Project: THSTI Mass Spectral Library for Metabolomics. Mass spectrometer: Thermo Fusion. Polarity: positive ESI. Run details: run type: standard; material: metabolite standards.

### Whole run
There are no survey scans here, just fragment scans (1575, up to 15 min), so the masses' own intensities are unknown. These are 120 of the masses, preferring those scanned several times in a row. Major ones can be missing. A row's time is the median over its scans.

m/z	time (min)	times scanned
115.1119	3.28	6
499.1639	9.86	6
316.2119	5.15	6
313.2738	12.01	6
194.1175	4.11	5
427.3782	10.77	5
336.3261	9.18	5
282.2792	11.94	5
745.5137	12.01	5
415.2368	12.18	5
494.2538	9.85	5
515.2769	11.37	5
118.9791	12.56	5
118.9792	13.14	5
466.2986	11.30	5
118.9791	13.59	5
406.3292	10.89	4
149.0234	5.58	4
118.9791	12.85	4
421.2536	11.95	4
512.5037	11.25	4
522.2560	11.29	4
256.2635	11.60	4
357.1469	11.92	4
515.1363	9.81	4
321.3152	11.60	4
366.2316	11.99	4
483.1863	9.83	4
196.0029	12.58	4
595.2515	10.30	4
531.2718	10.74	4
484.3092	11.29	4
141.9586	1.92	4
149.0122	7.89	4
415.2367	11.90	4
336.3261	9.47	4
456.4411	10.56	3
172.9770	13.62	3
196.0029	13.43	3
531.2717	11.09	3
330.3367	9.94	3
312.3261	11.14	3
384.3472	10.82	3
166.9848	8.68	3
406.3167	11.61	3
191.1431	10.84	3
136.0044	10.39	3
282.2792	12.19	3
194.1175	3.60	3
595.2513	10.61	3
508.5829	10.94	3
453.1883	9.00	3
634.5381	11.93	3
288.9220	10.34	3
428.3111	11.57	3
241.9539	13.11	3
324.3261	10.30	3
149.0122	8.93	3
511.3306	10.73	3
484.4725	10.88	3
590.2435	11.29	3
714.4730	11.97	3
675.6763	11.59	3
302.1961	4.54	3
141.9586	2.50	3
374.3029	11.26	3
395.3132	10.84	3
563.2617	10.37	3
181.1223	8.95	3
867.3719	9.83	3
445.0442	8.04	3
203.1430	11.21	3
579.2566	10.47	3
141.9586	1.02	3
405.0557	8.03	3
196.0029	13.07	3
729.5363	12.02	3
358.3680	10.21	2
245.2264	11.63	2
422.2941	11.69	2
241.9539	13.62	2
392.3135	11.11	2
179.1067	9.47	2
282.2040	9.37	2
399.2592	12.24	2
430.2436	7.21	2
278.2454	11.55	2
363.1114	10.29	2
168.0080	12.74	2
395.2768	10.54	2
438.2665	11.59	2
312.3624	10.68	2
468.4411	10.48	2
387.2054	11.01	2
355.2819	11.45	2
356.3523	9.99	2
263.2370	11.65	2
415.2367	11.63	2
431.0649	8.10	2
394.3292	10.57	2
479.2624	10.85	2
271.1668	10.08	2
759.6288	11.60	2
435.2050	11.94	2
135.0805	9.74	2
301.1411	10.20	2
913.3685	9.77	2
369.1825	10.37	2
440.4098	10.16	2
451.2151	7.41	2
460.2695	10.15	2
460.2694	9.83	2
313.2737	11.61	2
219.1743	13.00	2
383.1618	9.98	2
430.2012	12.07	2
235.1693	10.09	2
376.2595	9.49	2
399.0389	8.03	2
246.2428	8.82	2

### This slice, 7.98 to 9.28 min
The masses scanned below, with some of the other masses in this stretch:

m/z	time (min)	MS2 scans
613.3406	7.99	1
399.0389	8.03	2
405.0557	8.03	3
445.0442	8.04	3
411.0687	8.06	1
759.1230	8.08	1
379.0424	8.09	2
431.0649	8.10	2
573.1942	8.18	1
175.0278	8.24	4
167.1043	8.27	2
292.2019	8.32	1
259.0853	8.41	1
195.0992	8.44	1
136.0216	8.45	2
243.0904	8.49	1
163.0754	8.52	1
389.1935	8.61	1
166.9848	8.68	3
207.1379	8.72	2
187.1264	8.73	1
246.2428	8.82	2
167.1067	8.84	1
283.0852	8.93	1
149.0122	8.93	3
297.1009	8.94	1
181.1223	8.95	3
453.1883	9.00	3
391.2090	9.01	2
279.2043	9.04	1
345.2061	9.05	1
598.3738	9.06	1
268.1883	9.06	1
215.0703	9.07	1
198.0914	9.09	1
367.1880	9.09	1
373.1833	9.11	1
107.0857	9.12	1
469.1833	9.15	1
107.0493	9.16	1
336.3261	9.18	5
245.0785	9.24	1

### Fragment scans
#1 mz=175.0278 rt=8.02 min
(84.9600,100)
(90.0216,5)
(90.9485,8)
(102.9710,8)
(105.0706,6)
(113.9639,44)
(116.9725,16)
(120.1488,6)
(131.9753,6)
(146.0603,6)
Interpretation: Likely inorganic or metal-containing ion. Estimated probability 0.80.

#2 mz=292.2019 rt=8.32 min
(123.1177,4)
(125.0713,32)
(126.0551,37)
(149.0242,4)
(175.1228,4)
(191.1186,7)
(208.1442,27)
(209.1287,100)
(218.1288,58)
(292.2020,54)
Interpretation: C16H26N3O2+; most likely C16H25N3O2 as [M+H]+. No structure assigned. Estimated probability 0.97. Likely class: Organonitrogen compounds.
Peak assignments:
123.1177 C9H15+
125.0713 C6H9N2O+
126.0551 C6H8NO2+
175.1228 C11H15N2+
191.1186 C11H15N2O+
208.1442 C11H18N3O+ (loss of C5H8O)
209.1287 C11H17N2O2+ (loss of C5H9N)
218.1288 C12H16N3O+ (loss of C4H10O)
292.2020 C16H26N3O2+ (precursor)

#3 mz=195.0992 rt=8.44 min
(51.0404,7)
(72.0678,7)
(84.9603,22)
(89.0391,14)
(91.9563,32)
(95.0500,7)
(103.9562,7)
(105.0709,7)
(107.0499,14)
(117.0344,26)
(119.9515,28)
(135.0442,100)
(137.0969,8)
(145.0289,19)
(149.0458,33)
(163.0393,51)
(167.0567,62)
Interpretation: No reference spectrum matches. No formula scored well. Fragments with one fitting formula: 149.0458 C6H5N4O+.

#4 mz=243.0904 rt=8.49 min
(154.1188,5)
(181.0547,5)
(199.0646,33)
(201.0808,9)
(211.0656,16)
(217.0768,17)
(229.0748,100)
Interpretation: Likely metal adduct ion. Estimated probability 0.89.

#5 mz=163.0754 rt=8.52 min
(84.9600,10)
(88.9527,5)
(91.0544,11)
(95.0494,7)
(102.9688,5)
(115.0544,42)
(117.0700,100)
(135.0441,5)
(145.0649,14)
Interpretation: C10H11O2+; most likely C10H10O2 as [M+H]+. No structure assigned. Estimated probability 0.95.
Peak assignments:
91.0544 C7H7+ (loss of C3H4O2)
95.0494 C6H7O+ (loss of C4H4O)
115.0544 C9H7+ (loss of CH4O2)
117.0700 C9H9+ (loss of CH2O2)
135.0441 C8H7O2+ (loss of C2H4)
145.0649 C10H9O+ (loss of H2O)

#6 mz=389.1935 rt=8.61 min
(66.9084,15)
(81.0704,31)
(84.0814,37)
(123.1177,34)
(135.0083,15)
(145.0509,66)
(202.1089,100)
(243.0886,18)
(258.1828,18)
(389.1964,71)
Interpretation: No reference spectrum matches. Tentative formulas, best first: C18H25N6O4+, score 0.35. Fragments with one fitting formula: 145.0509 C7H5N4+, 84.0814 C5H10N+, 81.0704 C6H9+. Often a marker: 84.0814 (lysine or pipecolate immonium); isomers are possible.

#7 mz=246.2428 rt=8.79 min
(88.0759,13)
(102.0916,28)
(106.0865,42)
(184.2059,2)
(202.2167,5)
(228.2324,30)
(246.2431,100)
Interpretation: The ion is C14H32NO2+. Estimated probability 1.00. Likely class: Fatty Acyls.
Peak assignments:
184.2059 C12H26N+ (loss of C2H6O2)
202.2167 C12H28NO+ (loss of C2H4O)
228.2324 C14H30NO+ (loss of H2O)
246.2431 C14H32NO2+ (precursor)

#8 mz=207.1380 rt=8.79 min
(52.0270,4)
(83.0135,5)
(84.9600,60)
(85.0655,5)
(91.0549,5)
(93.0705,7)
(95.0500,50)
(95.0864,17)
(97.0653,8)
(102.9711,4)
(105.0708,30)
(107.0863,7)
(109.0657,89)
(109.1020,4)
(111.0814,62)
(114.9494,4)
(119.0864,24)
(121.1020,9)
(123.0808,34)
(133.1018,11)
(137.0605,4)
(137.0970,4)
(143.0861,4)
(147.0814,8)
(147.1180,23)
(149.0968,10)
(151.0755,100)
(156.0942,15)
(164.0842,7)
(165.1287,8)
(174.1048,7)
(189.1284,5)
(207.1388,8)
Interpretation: C13H19O2+; most likely C13H18O2 as [M+H]+. No structure assigned. Estimated probability 0.87.
Peak assignments:
83.0135 C4H3O2+
85.0655 C5H9O+
91.0549 C7H7+
93.0705 C7H9+
95.0500 C6H7O+
95.0864 C7H11+
97.0653 C6H9O+
105.0708 C8H9+
107.0863 C8H11+
109.0657 C7H9O+ (loss of C6H10O)
109.1020 C8H13+ (loss of C5H6O2)
111.0814 C7H11O+ (loss of C6H8O)
119.0864 C9H11+ (loss of C4H8O2)
121.1020 C9H13+ (loss of C4H6O2)
123.0808 C8H11O+ (loss of C5H8O)
133.1018 C10H13+ (loss of C3H6O2)
137.0605 C8H9O2+ (loss of C5H10)
137.0970 C9H13O+ (loss of C4H6O)
143.0861 C11H11+
147.0814 C10H11O+ (loss of C3H8O)
147.1180 C11H15+ (loss of C2H4O2)
149.0968 C10H13O+ (loss of C3H6O)
151.0755 C9H11O2+ (loss of C4H8)
156.0942 C12H12+•
165.1287 C11H17O+ (loss of C2H2O)
189.1284 C13H17O+ (loss of H2O)
207.1388 C13H19O2+ (precursor)

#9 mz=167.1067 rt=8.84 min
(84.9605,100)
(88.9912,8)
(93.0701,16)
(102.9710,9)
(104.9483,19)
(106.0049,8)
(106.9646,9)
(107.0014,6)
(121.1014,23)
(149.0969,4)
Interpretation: Best ion formula, uncertain: C10H15O2+. Much of the strong signal is not assigned to this ion.

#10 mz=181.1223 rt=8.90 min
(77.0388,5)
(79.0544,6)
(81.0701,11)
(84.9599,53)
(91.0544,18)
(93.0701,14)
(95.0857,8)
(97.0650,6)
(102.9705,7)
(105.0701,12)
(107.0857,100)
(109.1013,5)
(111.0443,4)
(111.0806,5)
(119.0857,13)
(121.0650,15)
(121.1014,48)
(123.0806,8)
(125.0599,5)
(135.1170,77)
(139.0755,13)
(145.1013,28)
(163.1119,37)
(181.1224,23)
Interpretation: [M+H]+ of C11H16O2, probably Dihydroactinidiolide, CC1(C)CCCC2(C)OC(=O)C=C12. Estimated probability 0.81. Likely class: Benzofurans.
Structure candidates for C11H16O2 [M+H]+, most likely first:
Dihydroactinidiolide, CC1(C)CCCC2(C)OC(=O)C=C12: 0.81
not listed: 0.19
Peak assignments:
77.0388 C6H5+
79.0544 C6H7+
81.0701 C6H9+
91.0544 C7H7+ (loss of C4H10O2)
93.0701 C7H9+ (loss of C4H8O2)
95.0857 C7H11+ (loss of C4H6O2)
97.0650 C6H9O+ (loss of C5H8O)
105.0701 C8H9+ (loss of C3H8O2)
107.0857 C8H11+ (loss of C3H6O2)
109.1013 C8H13+ (loss of C3H4O2)
111.0443 C6H7O2+ (loss of C5H10)
111.0806 C7H11O+ (loss of C4H6O)
119.0857 C9H11+ (loss of C2H6O2)
121.0650 C8H9O+ (loss of C3H8O)
121.1014 C9H13+ (loss of C2H4O2)
123.0806 C8H11O+ (loss of C3H6O)
125.0599 C7H9O2+ (loss of C4H8)
135.1170 C10H15+ (loss of CH2O2)
139.0755 C8H11O2+ (loss of C3H6)
145.1013 C11H13+ (loss of 2 H2O)
163.1119 C11H15O+ (loss of H2O)
181.1224 C11H17O2+ (precursor)

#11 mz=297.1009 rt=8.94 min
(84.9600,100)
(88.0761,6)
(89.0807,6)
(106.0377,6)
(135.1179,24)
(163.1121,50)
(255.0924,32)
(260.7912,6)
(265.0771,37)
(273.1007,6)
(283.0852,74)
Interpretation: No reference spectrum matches. No formula scored well. Fragments with one fitting formula: 163.1121 C11H15O+, 88.0761 C4H10NO+.

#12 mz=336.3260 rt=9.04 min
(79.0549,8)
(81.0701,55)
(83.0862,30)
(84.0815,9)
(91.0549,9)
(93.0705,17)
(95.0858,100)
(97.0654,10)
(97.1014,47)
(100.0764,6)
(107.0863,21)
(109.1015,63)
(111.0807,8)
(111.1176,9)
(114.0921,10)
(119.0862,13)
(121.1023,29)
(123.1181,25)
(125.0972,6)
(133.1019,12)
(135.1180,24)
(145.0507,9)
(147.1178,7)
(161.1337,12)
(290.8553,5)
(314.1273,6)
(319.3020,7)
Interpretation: The ion is C22H42NO+. Estimated probability 0.92.
Peak assignments:
79.0549 C6H7+
81.0701 C6H9+
83.0862 C6H11+
84.0815 C5H10N+
91.0549 C7H7+
93.0705 C7H9+
95.0858 C7H11+
97.0654 C6H9O+
97.1014 C7H13+
100.0764 C5H10NO+
107.0863 C8H11+
109.1015 C8H13+
111.0807 C7H11O+
111.1176 C8H15+
114.0921 C6H12NO+
119.0862 C9H11+
121.1023 C9H13+
125.0972 C8H13O+
133.1019 C10H13+
135.1180 C10H15+
147.1178 C11H15+
161.1337 C12H17+

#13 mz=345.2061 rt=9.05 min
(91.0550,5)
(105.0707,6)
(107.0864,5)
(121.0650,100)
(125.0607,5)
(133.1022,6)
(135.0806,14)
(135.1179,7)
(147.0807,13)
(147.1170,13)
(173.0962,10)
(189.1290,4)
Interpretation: C21H29O4+; most likely C21H28O4 as [M+H]+. No structure assigned. Estimated probability 0.98. Likely class: Steroids and steroid derivatives.
Structure candidates for C21H28O4 [M+H]+, most likely first:
CC12C=CC(=O)C=C1CCC1C2CCC2(C)C1CCC2(O)C(=O)CO: 0.33
CC12C=CC(=O)C=C1CCC1C2CCC2(C)C(C(=O)C(O)O)CCC12: 0.12
CC12C=CC(=O)C=C1CCC1C2CCC2(C)C(C(=O)CO)CCC12O: 0.05
CC12C=CC(=O)C=C1CCC1C2CCC2(CO)C(C(=O)CO)CCC12: 0.05
not listed: 0.45
Peak assignments:
91.0550 C7H7+
105.0707 C8H9+
107.0864 C8H11+
121.0650 C8H9O+
125.0607 C7H9O2+
133.1022 C10H13+
135.0806 C9H11O+
135.1179 C10H15+
147.0807 C10H11O+
147.1170 C11H15+
173.0962 C12H13O+

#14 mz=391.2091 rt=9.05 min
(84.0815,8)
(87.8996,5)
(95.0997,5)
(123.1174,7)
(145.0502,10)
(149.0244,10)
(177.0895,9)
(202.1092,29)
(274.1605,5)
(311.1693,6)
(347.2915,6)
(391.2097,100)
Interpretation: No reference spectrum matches. No formula scored well. Fragments with one fitting formula: 145.0502 C6H9O4+, 123.1174 C9H15+.

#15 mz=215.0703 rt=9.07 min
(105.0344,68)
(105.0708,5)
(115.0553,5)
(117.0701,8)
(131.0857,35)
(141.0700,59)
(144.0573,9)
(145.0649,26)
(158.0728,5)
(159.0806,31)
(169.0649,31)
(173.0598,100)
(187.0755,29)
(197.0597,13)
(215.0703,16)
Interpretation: C13H11O3+; most likely C13H10O3 as [M+H]+. No structure assigned. Estimated probability 0.74.
Structure candidates for C13H10O3 [M+H]+, most likely first:
2-acetyl-3-methylnaphthalene-1,4-dione, CC(=O)C1=C(C)C(=O)c2ccccc2C1=O: 0.34
2-(2-oxopropyl)naphthalene-1,4-dione, CC(=O)CC1=CC(=O)c2ccccc2C1=O: 0.13
not listed: 0.53
Peak assignments:
105.0344 C7H5O+
115.0553 C9H7+
117.0701 C9H9+ (loss of C4H2O3)
131.0857 C10H11+ (loss of C3O3)
141.0700 C11H9+ (loss of C2H2O3)
145.0649 C10H9O+ (loss of C3H2O2)
159.0806 C11H11O+ (loss of C2O2)
169.0649 C12H9O+ (loss of CH2O2)
173.0598 C11H9O2+ (loss of C2H2O)
187.0755 C12H11O2+ (loss of CO)
197.0597 C13H9O2+ (loss of H2O)
215.0703 C13H11O3+ (precursor)

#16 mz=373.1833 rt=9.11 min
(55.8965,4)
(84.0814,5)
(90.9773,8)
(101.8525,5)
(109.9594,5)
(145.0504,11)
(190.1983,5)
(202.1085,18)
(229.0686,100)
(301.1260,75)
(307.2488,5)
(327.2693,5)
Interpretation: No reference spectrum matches. Tentative formulas, best first: C22H29O3S+, score 0.15.

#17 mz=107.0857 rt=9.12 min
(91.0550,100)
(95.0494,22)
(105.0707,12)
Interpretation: The ion is C8H11+. Estimated probability 1.00.
Structure candidates for C8H12O [M+H-H2O]+, most likely first:
2,5-dimethylcyclohexa-2,4-dien-1-ol, CC1=CC=C(C)C(O)C1: 0.07
1,5-dimethylcyclohexa-2,4-dien-1-ol, CC1=CC=CC(C)(O)C1: 0.06
1,4-dimethylcyclohexa-2,4-dien-1-ol, CC1=CCC(C)(O)C=C1: 0.05
not listed: 0.82
Peak assignments:
91.0550 C7H7+ (loss of CH4)

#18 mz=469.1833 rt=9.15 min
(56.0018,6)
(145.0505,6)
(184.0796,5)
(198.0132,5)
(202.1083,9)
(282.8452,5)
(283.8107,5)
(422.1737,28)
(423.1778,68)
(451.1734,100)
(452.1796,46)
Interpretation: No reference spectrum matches. Tentative formulas, best first: C22H33N2O5S2+, score 0.22. Neutral losses: H2O to 451.1734, CH2O2 to 423.1778.

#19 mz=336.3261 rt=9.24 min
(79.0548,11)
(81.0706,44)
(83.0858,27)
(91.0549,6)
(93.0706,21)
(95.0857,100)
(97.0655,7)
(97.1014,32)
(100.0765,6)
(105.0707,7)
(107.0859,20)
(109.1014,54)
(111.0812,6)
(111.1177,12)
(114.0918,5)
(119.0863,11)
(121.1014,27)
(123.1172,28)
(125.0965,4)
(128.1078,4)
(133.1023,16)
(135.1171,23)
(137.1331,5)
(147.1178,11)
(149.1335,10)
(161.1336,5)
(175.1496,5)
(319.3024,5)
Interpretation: The ion is C22H42NO+. Estimated probability 0.92.
Peak assignments:
79.0548 C6H7+
81.0706 C6H9+
83.0858 C6H11+
91.0549 C7H7+
93.0706 C7H9+
95.0857 C7H11+
97.0655 C6H9O+
97.1014 C7H13+
100.0765 C5H10NO+
105.0707 C8H9+
107.0859 C8H11+
109.1014 C8H13+
111.0812 C7H11O+
111.1177 C8H15+
114.0918 C6H12NO+
119.0863 C9H11+
121.1014 C9H13+
123.1172 C9H15+
125.0965 C8H13O+
128.1078 C7H14NO+
133.1023 C10H13+
135.1171 C10H15+
137.1331 C10H17+
147.1178 C11H15+
149.1335 C11H17+
161.1336 C12H17+

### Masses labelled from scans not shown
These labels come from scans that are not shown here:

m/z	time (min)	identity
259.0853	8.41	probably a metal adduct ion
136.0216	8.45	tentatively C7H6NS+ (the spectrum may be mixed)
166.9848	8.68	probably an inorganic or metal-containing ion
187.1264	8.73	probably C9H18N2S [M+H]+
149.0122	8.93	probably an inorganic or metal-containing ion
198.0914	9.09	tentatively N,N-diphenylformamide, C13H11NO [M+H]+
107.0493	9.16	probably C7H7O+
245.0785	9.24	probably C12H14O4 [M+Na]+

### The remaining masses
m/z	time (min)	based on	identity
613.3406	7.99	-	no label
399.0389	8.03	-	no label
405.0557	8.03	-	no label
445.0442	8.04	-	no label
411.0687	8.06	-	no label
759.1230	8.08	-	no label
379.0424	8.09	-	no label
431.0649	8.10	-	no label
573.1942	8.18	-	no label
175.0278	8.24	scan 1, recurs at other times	probably an inorganic or metal-containing ion (perhaps background, or a peak's tail)
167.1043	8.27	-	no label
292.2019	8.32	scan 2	probably C16H25N3O2 [M+H]+
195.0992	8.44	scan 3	no label
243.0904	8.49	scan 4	probably a metal adduct ion
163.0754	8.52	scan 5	probably C10H10O2 [M+H]+
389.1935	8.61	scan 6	no label
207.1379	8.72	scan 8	probably C13H18O2 [M+H]+
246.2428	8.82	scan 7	C14H32NO2+
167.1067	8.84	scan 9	tentatively C10H15O2+ (the spectrum may be mixed)
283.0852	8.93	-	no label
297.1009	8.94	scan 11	no label
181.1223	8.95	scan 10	likely Dihydroactinidiolide, C11H16O2 [M+H]+
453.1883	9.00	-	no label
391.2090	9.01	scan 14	no label
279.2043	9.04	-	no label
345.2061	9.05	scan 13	probably C21H28O4 [M+H]+
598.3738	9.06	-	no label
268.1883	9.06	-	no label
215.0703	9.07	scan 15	probably C13H10O3 [M+H]+
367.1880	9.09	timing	probably [M+Na]+ of the molecule that gives 345.2061 (C21H28O4)
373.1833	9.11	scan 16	no label
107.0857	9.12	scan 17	C8H11+
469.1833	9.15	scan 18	no label
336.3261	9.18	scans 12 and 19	C22H42NO+

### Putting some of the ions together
- At 9.05 min, 2 masses probably come from one molecule, C21H28O4: 345.2061 [M+H]+ and 367.1880 [M+Na]+.